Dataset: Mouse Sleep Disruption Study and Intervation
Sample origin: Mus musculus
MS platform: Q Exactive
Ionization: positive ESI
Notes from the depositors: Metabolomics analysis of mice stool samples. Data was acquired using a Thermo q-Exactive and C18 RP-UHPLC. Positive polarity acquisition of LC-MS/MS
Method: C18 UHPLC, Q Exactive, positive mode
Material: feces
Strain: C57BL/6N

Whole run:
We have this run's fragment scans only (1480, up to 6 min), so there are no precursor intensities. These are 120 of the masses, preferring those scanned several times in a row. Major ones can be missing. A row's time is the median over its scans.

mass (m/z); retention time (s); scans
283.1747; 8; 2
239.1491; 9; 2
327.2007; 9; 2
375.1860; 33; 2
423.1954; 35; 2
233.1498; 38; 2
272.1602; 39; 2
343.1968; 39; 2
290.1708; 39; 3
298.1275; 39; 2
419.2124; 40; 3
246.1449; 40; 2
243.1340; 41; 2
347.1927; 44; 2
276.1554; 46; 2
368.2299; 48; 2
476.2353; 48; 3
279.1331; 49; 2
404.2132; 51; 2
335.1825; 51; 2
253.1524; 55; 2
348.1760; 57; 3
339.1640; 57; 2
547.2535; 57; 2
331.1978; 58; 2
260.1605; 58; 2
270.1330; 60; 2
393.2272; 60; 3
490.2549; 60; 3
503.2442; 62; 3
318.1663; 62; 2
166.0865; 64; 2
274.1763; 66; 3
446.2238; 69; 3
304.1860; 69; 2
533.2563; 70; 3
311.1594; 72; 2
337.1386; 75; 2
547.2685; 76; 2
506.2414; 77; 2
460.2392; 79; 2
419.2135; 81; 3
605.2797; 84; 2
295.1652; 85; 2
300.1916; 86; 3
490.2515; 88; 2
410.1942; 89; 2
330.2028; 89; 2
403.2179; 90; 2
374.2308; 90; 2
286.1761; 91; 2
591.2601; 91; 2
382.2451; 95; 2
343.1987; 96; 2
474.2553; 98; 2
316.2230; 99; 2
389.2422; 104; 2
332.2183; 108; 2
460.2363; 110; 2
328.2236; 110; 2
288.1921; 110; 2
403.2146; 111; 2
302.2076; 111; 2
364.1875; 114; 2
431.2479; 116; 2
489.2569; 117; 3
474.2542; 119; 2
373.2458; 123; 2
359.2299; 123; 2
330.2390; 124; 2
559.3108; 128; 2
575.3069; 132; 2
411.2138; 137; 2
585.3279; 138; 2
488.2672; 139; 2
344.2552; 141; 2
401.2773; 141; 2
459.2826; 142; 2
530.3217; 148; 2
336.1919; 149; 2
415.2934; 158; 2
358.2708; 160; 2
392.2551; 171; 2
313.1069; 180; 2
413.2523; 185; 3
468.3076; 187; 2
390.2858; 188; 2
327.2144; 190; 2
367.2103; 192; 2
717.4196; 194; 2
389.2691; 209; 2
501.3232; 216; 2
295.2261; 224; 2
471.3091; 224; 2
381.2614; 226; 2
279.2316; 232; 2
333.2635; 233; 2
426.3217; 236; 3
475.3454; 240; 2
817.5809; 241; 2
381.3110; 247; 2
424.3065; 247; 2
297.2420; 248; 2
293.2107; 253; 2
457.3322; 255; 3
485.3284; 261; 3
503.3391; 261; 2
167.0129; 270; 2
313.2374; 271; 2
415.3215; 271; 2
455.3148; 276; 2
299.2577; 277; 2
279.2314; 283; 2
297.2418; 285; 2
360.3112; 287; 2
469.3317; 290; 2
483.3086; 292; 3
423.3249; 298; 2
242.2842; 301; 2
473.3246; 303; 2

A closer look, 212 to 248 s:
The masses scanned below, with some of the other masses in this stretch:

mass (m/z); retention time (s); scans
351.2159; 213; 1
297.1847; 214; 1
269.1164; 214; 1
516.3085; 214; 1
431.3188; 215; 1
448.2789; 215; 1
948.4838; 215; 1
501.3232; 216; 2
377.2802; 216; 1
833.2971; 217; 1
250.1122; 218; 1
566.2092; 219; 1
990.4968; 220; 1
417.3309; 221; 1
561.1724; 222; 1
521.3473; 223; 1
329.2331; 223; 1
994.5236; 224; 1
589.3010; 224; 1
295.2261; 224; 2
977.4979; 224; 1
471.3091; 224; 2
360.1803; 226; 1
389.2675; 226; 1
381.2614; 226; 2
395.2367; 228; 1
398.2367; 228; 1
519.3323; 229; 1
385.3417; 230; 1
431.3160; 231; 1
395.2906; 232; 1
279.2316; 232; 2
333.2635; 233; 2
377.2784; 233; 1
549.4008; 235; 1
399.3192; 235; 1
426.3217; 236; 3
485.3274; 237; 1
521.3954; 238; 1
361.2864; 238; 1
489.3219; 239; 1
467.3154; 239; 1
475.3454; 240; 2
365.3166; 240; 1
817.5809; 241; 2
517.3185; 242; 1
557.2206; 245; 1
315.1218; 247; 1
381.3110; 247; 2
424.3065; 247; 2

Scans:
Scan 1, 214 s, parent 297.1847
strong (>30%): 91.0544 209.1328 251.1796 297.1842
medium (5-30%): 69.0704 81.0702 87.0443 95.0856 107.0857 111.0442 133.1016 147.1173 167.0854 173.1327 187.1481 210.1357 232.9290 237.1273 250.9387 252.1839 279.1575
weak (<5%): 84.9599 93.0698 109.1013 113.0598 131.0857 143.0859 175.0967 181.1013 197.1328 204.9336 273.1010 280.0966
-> Composition C20H25O2+; not identified further.
Candidates for C20H24O2 [M+H]+, with the chance of each:
  29% CC(C)c1ccc2c(c1)CCC1C3=C(CCC21C)C(=O)OC3
  71% none of these
Fragment ions:
  69.0704 = C5H9+
  81.0702 = C6H9+
  87.0443 = C4H7O2+
  91.0544 = C7H7+
  95.0856 = C7H11+
  107.0857 = C8H11+ loss of C12H14O2
  109.1013 = C8H13+ loss of C12H12O2
  111.0442 = C6H7O2+ loss of C14H18
  113.0598 = C6H9O2+ loss of C14H16
  133.1016 = C10H13+ loss of C10H12O2
  147.1173 = C11H15+ loss of C9H10O2
  167.0854 = C13H11+ loss of C7H14O2
  173.1327 = C13H17+ loss of C7H8O2
  187.1481 = C14H19+ loss of C6H6O2
  197.1328 = C15H17+ loss of C5H8O2
  209.1328 = C16H17+ loss of C4H8O2
  237.1273 = C17H17O+ loss of C3H8O
  251.1796 = C19H23+ loss of CH2O2
  297.1842 = precursor

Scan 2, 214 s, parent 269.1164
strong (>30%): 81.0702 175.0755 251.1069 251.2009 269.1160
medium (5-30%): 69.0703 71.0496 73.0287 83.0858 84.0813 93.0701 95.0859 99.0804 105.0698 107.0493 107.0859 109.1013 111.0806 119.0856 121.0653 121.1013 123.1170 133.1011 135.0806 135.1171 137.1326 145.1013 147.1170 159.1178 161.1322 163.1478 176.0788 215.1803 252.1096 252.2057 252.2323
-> Tentative composition C17H17O3+.
Fragment ions:
  69.0703 = C5H9+
  71.0496 = C4H7O+ loss of C13H10O2
  73.0287 = C3H5O2+ loss of C14H12O
  81.0702 = C6H9+ loss of C11H8O3
  83.0858 = C6H11+ loss of C11H6O3
  93.0701 = C7H9+ loss of C10H8O3
  95.0859 = C7H11+ loss of C10H6O3
  99.0804 = C6H11O+ loss of C11H6O2
  105.0698 = C8H9+ loss of C9H8O3
  107.0493 = C7H7O+ loss of C10H10O2
  107.0859 = C8H11+ loss of C9H6O3
  111.0806 = C7H11O+ loss of C10H6O2
  119.0856 = C9H11+ loss of C8H6O3
  121.0653 = C8H9O+ loss of C9H8O2
  121.1013 = C9H13+ loss of C8H4O3
  133.1011 = C10H13+ loss of C7H4O3
  135.0806 = C9H11O+ loss of C8H6O2
  145.1013 = C11H13+ loss of C6H4O3
  175.0755 = C11H11O2+ loss of C6H6O
  251.1069 = C17H15O2+ loss of H2O
  269.1160 = precursor

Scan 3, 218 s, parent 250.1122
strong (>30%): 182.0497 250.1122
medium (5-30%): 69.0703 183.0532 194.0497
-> Composition C11H16N5S+; not identified further.
Fragment ions:
  69.0703 = C5H9+ loss of C6H7N5S
  182.0497 = C6H8N5S+ loss of C5H8
  194.0497 = C7H8N5S+ loss of C4H8
  250.1122 = precursor

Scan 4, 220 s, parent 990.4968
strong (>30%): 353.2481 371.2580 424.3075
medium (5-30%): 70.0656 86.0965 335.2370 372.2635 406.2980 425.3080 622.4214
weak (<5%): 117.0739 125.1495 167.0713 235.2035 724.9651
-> Composition C48H80NO16S2+; not identified further. Another ion of the same compound would help confirm this.
Fragment ions:
  70.0656 = C4H8N+
  86.0965 = C5H12N+
  167.0713 = C9H11O3+
  335.2370 = C24H31O+
  353.2481 = C24H33O2+
  371.2580 = C24H35O3+

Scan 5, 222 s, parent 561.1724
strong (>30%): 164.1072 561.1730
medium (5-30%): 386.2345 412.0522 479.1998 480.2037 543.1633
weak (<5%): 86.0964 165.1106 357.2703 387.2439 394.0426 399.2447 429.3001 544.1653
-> Composition C27H33N2O7S2+; not identified further. Class: Benzene and substituted derivatives.
Candidates for C27H33N2O7S2 [M]+, with the chance of each:
  23% patent blue V, CCN(CC)c1ccc(C(=C2C=CC(=[N+](CC)CC)C=C2)c2cc(O)c(S(=O)(=O)O)cc2S(=O)(=O)O)cc1
  77% none of these
Fragment ions:
  164.1072 = C10H14NO+
  387.2439 = C26H31N2O+ loss of CH2O6S2
  394.0426 = C17H16NO6S2+ loss of C10H17NO
  479.1998 = C27H31N2O4S+ loss of H2O3S
  543.1633 = C27H31N2O6S2+ loss of H2O
  561.1730 = precursor

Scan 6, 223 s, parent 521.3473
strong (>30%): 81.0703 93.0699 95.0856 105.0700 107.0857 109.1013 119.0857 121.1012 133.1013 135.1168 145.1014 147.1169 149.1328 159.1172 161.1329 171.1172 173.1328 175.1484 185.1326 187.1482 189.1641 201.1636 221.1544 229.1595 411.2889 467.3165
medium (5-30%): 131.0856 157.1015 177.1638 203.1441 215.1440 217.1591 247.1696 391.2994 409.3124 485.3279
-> C30H49O7+; most likely C30H48O7 as [M+H]+. No structure assigned.
Fragment ions:
  81.0703 = C6H9+
  93.0699 = C7H9+
  95.0856 = C7H11+
  105.0700 = C8H9+
  107.0857 = C8H11+
  109.1013 = C8H13+
  119.0857 = C9H11+
  121.1012 = C9H13+
  131.0856 = C10H11+
  133.1013 = C10H13+
  135.1168 = C10H15+
  145.1014 = C11H13+
  147.1169 = C11H15+
  149.1328 = C11H17+
  157.1015 = C12H13+
  159.1172 = C12H15+
  161.1329 = C12H17+
  171.1172 = C13H15+
  173.1328 = C13H17+
  175.1484 = C13H19+
  177.1638 = C13H21+
  185.1326 = C14H17+
  187.1482 = C14H19+
  189.1641 = C14H21+
  201.1636 = C15H21+
  203.1441 = C14H19O+
  215.1440 = C15H19O+
  217.1591 = C15H21O+
  221.1544 = C14H21O2+
  229.1595 = C16H21O+
  247.1696 = C16H23O2+
  391.2994 = C28H39O+
  409.3124 = C28H41O2+
  411.2889 = C27H39O3+
  467.3165 = C30H43O4+ loss of 3 H2O
  485.3279 = C30H45O5+ loss of 2 H2O

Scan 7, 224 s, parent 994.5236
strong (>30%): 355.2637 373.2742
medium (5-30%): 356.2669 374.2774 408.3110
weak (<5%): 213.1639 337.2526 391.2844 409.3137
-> Composition C48H84NO16S2+; not identified further. Another ion of the same compound would help confirm this.
Fragment ions:
  337.2526 = C24H33O+
  355.2637 = C24H35O2+
  373.2742 = C24H37O3+
  391.2844 = C24H39O4+
  408.3110 = C24H42NO4+

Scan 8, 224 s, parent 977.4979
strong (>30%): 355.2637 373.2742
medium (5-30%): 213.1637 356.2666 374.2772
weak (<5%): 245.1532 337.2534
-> Composition C48H81O16S2+; not identified further. Class: Steroids and steroid derivatives.
Candidates for C24H40O8S [2M+H]+, with the chance of each:
  13% Cholic acid 3-sulfate, CC(CCC(=O)O)C1CCC2C3C(O)CC4CC(OS(=O)(=O)O)CCC4(C)C3CC(O)C12C
  87% none of these
Fragment ions:
  213.1637 = C16H21+
  337.2534 = C24H33O+
  355.2637 = C24H35O2+
  373.2742 = C24H37O3+

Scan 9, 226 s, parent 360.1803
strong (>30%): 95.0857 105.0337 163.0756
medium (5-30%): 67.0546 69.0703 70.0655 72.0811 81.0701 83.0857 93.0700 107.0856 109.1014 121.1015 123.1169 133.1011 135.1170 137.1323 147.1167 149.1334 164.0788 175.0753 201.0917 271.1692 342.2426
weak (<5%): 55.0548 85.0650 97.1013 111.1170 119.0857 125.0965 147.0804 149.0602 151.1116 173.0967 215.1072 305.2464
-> C20H26NO5+; most likely C20H22O5 as [M+NH4]+. No structure assigned.
Fragment ions:
  67.0546 = C5H7+
  69.0703 = C5H9+
  81.0701 = C6H9+
  83.0857 = C6H11+
  85.0650 = C5H9O+
  93.0700 = C7H9+
  95.0857 = C7H11+
  97.1013 = C7H13+
  105.0337 = C7H5O+
  107.0856 = C8H11+
  109.1014 = C8H13+
  111.1170 = C8H15+
  119.0857 = C9H11+
  121.1015 = C9H13+
  123.1169 = C9H15+
  133.1011 = C10H13+
  135.1170 = C10H15+
  137.1323 = C10H17+
  147.0804 = C10H11O+
  147.1167 = C11H15+
  149.0602 = C9H9O2+
  149.1334 = C11H17+
  151.1116 = C10H15O+
  163.0756 = C10H11O2+ loss of C10H15NO3
  175.0753 = C11H11O2+ loss of C9H15NO3
  201.0917 = C13H13O2+ loss of C7H13NO3
  215.1072 = C14H15O2+ loss of C6H11NO3
  271.1692 = C18H23O2+ loss of C2H3NO3

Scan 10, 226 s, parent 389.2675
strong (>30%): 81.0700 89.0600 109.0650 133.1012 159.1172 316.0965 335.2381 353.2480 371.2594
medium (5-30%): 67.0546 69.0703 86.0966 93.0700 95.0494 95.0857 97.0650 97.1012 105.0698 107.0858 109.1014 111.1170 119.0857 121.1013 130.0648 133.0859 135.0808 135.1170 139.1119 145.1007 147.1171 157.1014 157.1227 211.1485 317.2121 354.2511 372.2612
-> Mass differences fit H2O to 371.2594, 2 H2O to 353.2480, 3 H2O to 335.2381. By mass alone: 159.1172 C12H15+, 157.1014 C12H13+, 147.1171 C11H15+, 135.1170 C10H15+, 133.1012 C10H13+, 130.0648 C9H8N+, 121.1013 C9H13+, 119.0857 C9H11+, 111.1170 C8H15+, 109.1014 C8H13+, 107.0858 C8H11+, 105.0698 C8H9+, 97.1012 C7H13+, 95.0857 C7H11+, 93.0700 C7H9+, 89.0600 C4H9O2+, 86.0966 C5H12N+, 81.0700 C6H9+, 69.0703 C5H9+, 67.0546 C5H7+. Possible markers: 130.0648 (indole methylene), 89.0600 (polyethylene glycol unit), 86.0966 (leucine or isoleucine immonium). No formula scored well. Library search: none.

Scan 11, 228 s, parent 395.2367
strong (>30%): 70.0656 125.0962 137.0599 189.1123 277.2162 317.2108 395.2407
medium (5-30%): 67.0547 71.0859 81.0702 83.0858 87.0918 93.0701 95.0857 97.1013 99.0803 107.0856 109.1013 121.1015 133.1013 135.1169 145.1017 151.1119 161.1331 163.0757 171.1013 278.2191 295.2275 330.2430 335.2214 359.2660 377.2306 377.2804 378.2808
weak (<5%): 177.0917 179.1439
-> By mass alone: 161.1331 C12H17+, 145.1017 C11H13+, 135.1169 C10H15+, 133.1013 C10H13+, 121.1015 C9H13+, 109.1013 C8H13+, 107.0856 C8H11+, 97.1013 C7H13+, 95.0857 C7H11+, 93.0701 C7H9+, 87.0918 C4H11N2+, 83.0858 C6H11+, 81.0702 C6H9+, 71.0859 C5H11+, 70.0656 C4H8N+, 67.0547 C5H7+. Possible markers: 70.0656 (proline immonium). No formula scored well. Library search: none.

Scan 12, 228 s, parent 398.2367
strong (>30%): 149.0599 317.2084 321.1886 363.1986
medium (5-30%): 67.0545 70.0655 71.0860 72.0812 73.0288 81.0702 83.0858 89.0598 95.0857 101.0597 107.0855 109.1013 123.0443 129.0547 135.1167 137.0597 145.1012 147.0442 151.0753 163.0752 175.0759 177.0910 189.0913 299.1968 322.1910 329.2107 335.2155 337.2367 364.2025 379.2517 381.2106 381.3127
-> Mass differences fit NH3 to 381.2106, H2O + NH3 to 363.1986. By mass alone: 145.1012 C11H13+, 135.1167 C10H15+, 109.1013 C8H13+, 107.0855 C8H11+, 95.0857 C7H11+, 89.0598 C4H9O2+, 83.0858 C6H11+, 81.0702 C6H9+, 73.0288 C3H5O2+, 72.0812 C4H10N+, 71.0860 C5H11+, 70.0655 C4H8N+, 67.0545 C5H7+. Possible markers: 70.0655 (proline immonium). No formula scored well. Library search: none.

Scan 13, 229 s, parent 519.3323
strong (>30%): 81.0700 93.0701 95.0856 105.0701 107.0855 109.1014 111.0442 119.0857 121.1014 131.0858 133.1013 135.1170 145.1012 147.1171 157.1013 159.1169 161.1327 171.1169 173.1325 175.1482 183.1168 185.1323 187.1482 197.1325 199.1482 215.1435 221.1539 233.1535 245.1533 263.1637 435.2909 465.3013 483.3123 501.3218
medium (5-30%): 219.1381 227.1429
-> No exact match. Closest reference: Arjungenin, CC1(C)CCC2(C(=O)O)CCC3(C)C(=CCC4C5(C)CC(O)C(O)C(C)(CO)C5CCC43C)C2C1O ([M+H-H2O]+ 487.3418), shifted by +31.9898 (+O2). Ion formula C30H47O7+. Treat the relationship as a lead only.
Fragment ions:
  93.0701 = C7H9+
  95.0856 = C7H11+
  105.0701 = C8H9+
  109.1014 = C8H13+
  119.0857 = C9H11+
  121.1014 = C9H13+
  131.0858 = C10H11+
  133.1013 = C10H13+
  135.1170 = C10H15+
  145.1012 = C11H13+
  147.1171 = C11H15+
  157.1013 = C12H13+
  159.1169 = C12H15+
  161.1327 = C12H17+
  171.1169 = C13H15+
  173.1325 = C13H17+
  175.1482 = C13H19+
  185.1323 = C14H17+
  187.1482 = C14H19+
  197.1325 = C15H17+
  199.1482 = C15H19+
  219.1381 = C14H19O2+
  221.1539 = C14H21O2+
  233.1535 = C15H21O2+
  465.3013 = C30H41O4+ loss of 3 H2O
  483.3123 = C30H43O5+ loss of 2 H2O
  501.3218 = C30H45O6+ loss of H2O

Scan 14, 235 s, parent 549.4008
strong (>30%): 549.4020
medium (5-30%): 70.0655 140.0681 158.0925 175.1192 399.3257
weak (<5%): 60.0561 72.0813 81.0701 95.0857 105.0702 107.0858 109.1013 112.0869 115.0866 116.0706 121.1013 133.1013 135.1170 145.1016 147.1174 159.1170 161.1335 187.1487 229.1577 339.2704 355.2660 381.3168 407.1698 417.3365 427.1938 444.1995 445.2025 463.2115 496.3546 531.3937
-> [M+H]+ of C30H52N4O5; probably Arg-UDCA, CC(CCC(=O)NC(CCCNC(=N)N)C(=O)O)C1CCC2C3C(O)CC4CC(O)CCC4(C)C3CCC12C or a near isomer.
Fragment ions:
  70.0655 = C4H8N+
  72.0813 = C4H10N+
  81.0701 = C6H9+
  95.0857 = C7H11+
  105.0702 = C8H9+
  107.0858 = C8H11+
  109.1013 = C8H13+
  112.0869 = C5H10N3+
  115.0866 = C5H11N2O+
  116.0706 = C5H10NO2+
  121.1013 = C9H13+
  133.1013 = C10H13+
  135.1170 = C10H15+
  145.1016 = C11H13+
  147.1174 = C11H15+
  158.0925 = C6H12N3O2+
  159.1170 = C12H15+
  161.1335 = C12H17+
  175.1192 = C6H15N4O2+
  187.1487 = C14H19+
  339.2704 = C24H35O+
  355.2660 = C24H35O2+ loss of C6H18N4O3
  381.3168 = C27H41O+ loss of C3H12N4O4
  399.3257 = C27H43O2+ loss of C3H10N4O3
  417.3365 = C27H45O3+ loss of C3H8N4O2
  496.3546 = C30H46N3O3+ loss of 2 H2O + NH3
  531.3937 = C30H51N4O4+ loss of H2O
  549.4020 = precursor

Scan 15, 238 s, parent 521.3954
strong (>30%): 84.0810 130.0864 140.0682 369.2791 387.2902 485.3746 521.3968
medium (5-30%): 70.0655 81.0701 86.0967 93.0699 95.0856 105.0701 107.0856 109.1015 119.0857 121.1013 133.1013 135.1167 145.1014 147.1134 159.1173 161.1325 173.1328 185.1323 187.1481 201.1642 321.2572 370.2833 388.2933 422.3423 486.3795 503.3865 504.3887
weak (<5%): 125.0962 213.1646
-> C30H53N2O5+; most likely C30H52N2O5 as [M+H]+. No structure assigned. Class: Steroids and steroid derivatives.
Fragment ions:
  70.0655 = C4H8N+
  81.0701 = C6H9+
  84.0810 = C5H10N+
  86.0967 = C5H12N+
  93.0699 = C7H9+
  95.0856 = C7H11+
  105.0701 = C8H9+
  107.0856 = C8H11+
  109.1015 = C8H13+
  119.0857 = C9H11+
  121.1013 = C9H13+
  125.0962 = C8H13O+
  130.0864 = C6H12NO2+
  133.1013 = C10H13+
  135.1167 = C10H15+
  145.1014 = C11H13+
  147.1134 = C6H15N2O2+
  159.1173 = C12H15+
  161.1325 = C12H17+
  173.1328 = C13H17+
  185.1323 = C14H17+
  187.1481 = C14H19+
  201.1642 = C15H21+
  213.1646 = C16H21+
  387.2902 = C25H39O3+ loss of C5H14N2O2
  422.3423 = C29H44NO+
  485.3746 = C30H49N2O3+ loss of 2 H2O
  503.3865 = C30H51N2O4+ loss of H2O
  521.3968 = precursor

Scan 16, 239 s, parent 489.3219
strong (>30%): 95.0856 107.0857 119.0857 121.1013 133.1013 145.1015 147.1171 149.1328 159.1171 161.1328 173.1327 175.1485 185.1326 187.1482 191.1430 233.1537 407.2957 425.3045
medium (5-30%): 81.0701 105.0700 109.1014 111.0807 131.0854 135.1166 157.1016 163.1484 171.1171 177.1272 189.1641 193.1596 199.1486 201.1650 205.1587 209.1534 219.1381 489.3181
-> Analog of ilexgeninA (CC1CCC2(C(=O)O)CCC3(C)C(=CCC4C5(C)CCC(O)C(C)(C(=O)O)C5CCC43C)C2C1(C)O); mass difference -14.0157, -CH2. That gives C29H44O6 ([M+H]+). Treat the relationship as a lead only.
Fragment ions:
  81.0701 = C6H9+
  95.0856 = C7H11+
  105.0700 = C8H9+
  107.0857 = C8H11+
  109.1014 = C8H13+
  119.0857 = C9H11+
  121.1013 = C9H13+
  131.0854 = C10H11+
  133.1013 = C10H13+
  135.1166 = C10H15+
  145.1015 = C11H13+
  147.1171 = C11H15+
  149.1328 = C11H17+
  157.1016 = C12H13+
  159.1171 = C12H15+
  161.1328 = C12H17+
  163.1484 = C12H19+
  171.1171 = C13H15+
  173.1327 = C13H17+
  175.1485 = C13H19+
  185.1326 = C14H17+
  187.1482 = C14H19+
  189.1641 = C14H21+
  193.1596 = C13H21O+
  199.1486 = C15H19+
  201.1650 = C15H21+
  205.1587 = C14H21O+
  219.1381 = C14H19O2+
  233.1537 = C15H21O2+
  407.2957 = C28H39O2+
  425.3045 = C28H41O3+ loss of CH2O2 + H2O
  489.3181 = precursor

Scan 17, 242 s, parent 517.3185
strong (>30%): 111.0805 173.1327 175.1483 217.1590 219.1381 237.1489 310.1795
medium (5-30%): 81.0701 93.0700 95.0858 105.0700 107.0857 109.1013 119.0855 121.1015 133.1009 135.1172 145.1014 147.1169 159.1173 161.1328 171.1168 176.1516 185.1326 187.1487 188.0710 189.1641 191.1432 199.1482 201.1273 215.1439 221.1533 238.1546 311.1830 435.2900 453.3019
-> C30H45O7+; most likely C30H44O7 as [M+H]+. No structure assigned.
Fragment ions:
  81.0701 = C6H9+
  93.0700 = C7H9+
  95.0858 = C7H11+
  105.0700 = C8H9+
  107.0857 = C8H11+
  109.1013 = C8H13+
  111.0805 = C7H11O+
  119.0855 = C9H11+
  121.1015 = C9H13+
  133.1009 = C10H13+
  135.1172 = C10H15+
  145.1014 = C11H13+
  147.1169 = C11H15+
  159.1173 = C12H15+
  161.1328 = C12H17+
  171.1168 = C13H15+
  173.1327 = C13H17+
  175.1483 = C13H19+
  185.1326 = C14H17+
  187.1487 = C14H19+
  189.1641 = C14H21+
  191.1432 = C13H19O+
  199.1482 = C15H19+
  201.1273 = C14H17O+
  215.1439 = C15H19O+
  217.1590 = C15H21O+
  219.1381 = C14H19O2+
  221.1533 = C14H21O2+
  237.1489 = C14H21O3+
  310.1795 = C17H26O5+•
  435.2900 = C29H39O3+
  453.3019 = C29H41O4+ loss of CH2O2 + H2O

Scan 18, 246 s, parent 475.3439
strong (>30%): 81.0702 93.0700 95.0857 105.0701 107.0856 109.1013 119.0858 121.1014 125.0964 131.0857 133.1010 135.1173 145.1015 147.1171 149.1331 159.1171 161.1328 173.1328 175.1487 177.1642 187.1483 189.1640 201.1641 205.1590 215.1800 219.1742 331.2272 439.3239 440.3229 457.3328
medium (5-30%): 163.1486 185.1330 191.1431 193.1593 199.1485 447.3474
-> Composition C29H47O5+; not identified further.
Fragment ions:
  81.0702 = C6H9+
  93.0700 = C7H9+
  95.0857 = C7H11+
  105.0701 = C8H9+
  107.0856 = C8H11+
  109.1013 = C8H13+
  119.0858 = C9H11+
  121.1014 = C9H13+
  125.0964 = C8H13O+
  131.0857 = C10H11+
  133.1010 = C10H13+
  135.1173 = C10H15+
  145.1015 = C11H13+
  147.1171 = C11H15+
  149.1331 = C11H17+
  159.1171 = C12H15+
  161.1328 = C12H17+
  163.1486 = C12H19+
  173.1328 = C13H17+
  175.1487 = C13H19+
  177.1642 = C13H21+
  185.1330 = C14H17+
  187.1483 = C14H19+
  189.1640 = C14H21+
  191.1431 = C13H19O+
  193.1593 = C13H21O+
  199.1485 = C15H19+
  201.1641 = C15H21+
  205.1590 = C14H21O+
  215.1800 = C16H23+
  219.1742 = C15H23O+
  331.2272 = C21H31O3+ loss of C8H16O2
  439.3239 = C29H43O3+ loss of 2 H2O
  447.3474 = C28H47O4+ loss of CO
  457.3328 = C29H45O4+ loss of H2O

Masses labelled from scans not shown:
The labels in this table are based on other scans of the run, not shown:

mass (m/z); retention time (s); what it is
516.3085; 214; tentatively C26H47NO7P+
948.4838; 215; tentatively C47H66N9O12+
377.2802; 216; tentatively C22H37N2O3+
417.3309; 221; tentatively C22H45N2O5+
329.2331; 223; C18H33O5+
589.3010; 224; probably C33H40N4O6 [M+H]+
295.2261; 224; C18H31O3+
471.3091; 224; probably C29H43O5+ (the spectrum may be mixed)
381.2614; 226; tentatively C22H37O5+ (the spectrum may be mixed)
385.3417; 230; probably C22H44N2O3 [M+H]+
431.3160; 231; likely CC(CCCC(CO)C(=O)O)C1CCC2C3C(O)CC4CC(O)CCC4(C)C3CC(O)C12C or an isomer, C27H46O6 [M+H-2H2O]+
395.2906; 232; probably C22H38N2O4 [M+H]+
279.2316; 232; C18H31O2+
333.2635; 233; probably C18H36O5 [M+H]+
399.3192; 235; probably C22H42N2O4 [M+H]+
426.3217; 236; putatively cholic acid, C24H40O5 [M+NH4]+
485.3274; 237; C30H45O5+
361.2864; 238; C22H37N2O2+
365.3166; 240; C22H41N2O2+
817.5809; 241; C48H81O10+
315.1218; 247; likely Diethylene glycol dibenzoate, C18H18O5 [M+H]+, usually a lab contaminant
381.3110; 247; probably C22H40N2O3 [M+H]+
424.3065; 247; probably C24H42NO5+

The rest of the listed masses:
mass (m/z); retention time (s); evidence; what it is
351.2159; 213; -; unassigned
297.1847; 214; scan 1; C20H25O2+
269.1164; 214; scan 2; tentatively C17H17O3+
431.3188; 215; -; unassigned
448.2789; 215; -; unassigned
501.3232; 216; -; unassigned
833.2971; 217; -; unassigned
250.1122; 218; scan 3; C11H16N5S+
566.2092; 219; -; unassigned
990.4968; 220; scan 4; probably C48H80NO16S2+
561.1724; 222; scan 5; C27H33N2O7S2+
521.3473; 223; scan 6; probably C30H48O7 [M+H]+
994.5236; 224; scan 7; probably C48H84NO16S2+
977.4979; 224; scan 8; C48H81O16S2+
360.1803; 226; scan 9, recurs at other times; probably C20H22O5 [M+NH4]+ (perhaps background, or a peak's tail)
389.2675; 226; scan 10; unassigned
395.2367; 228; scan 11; unassigned
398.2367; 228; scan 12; unassigned
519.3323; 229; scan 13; C30H47O7+
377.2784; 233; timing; probably [M+H-H2O]+ of the molecule that gives 395.2906 (C22H38N2O4)
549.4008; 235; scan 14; likely Arg-UDCA or an isomer, C30H52N4O5 [M+H]+
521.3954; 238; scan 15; probably C30H52N2O5 [M+H]+
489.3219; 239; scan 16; probably C29H44O6 [M+H]+
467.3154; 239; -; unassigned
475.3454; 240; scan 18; C29H47O5+
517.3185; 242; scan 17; probably C30H44O7 [M+H]+
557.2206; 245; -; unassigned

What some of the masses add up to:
- At 232 s, 2 masses probably come from one molecule, C22H38N2O4: 395.2906 [M+H]+ and 377.2784 [M+H-H2O]+.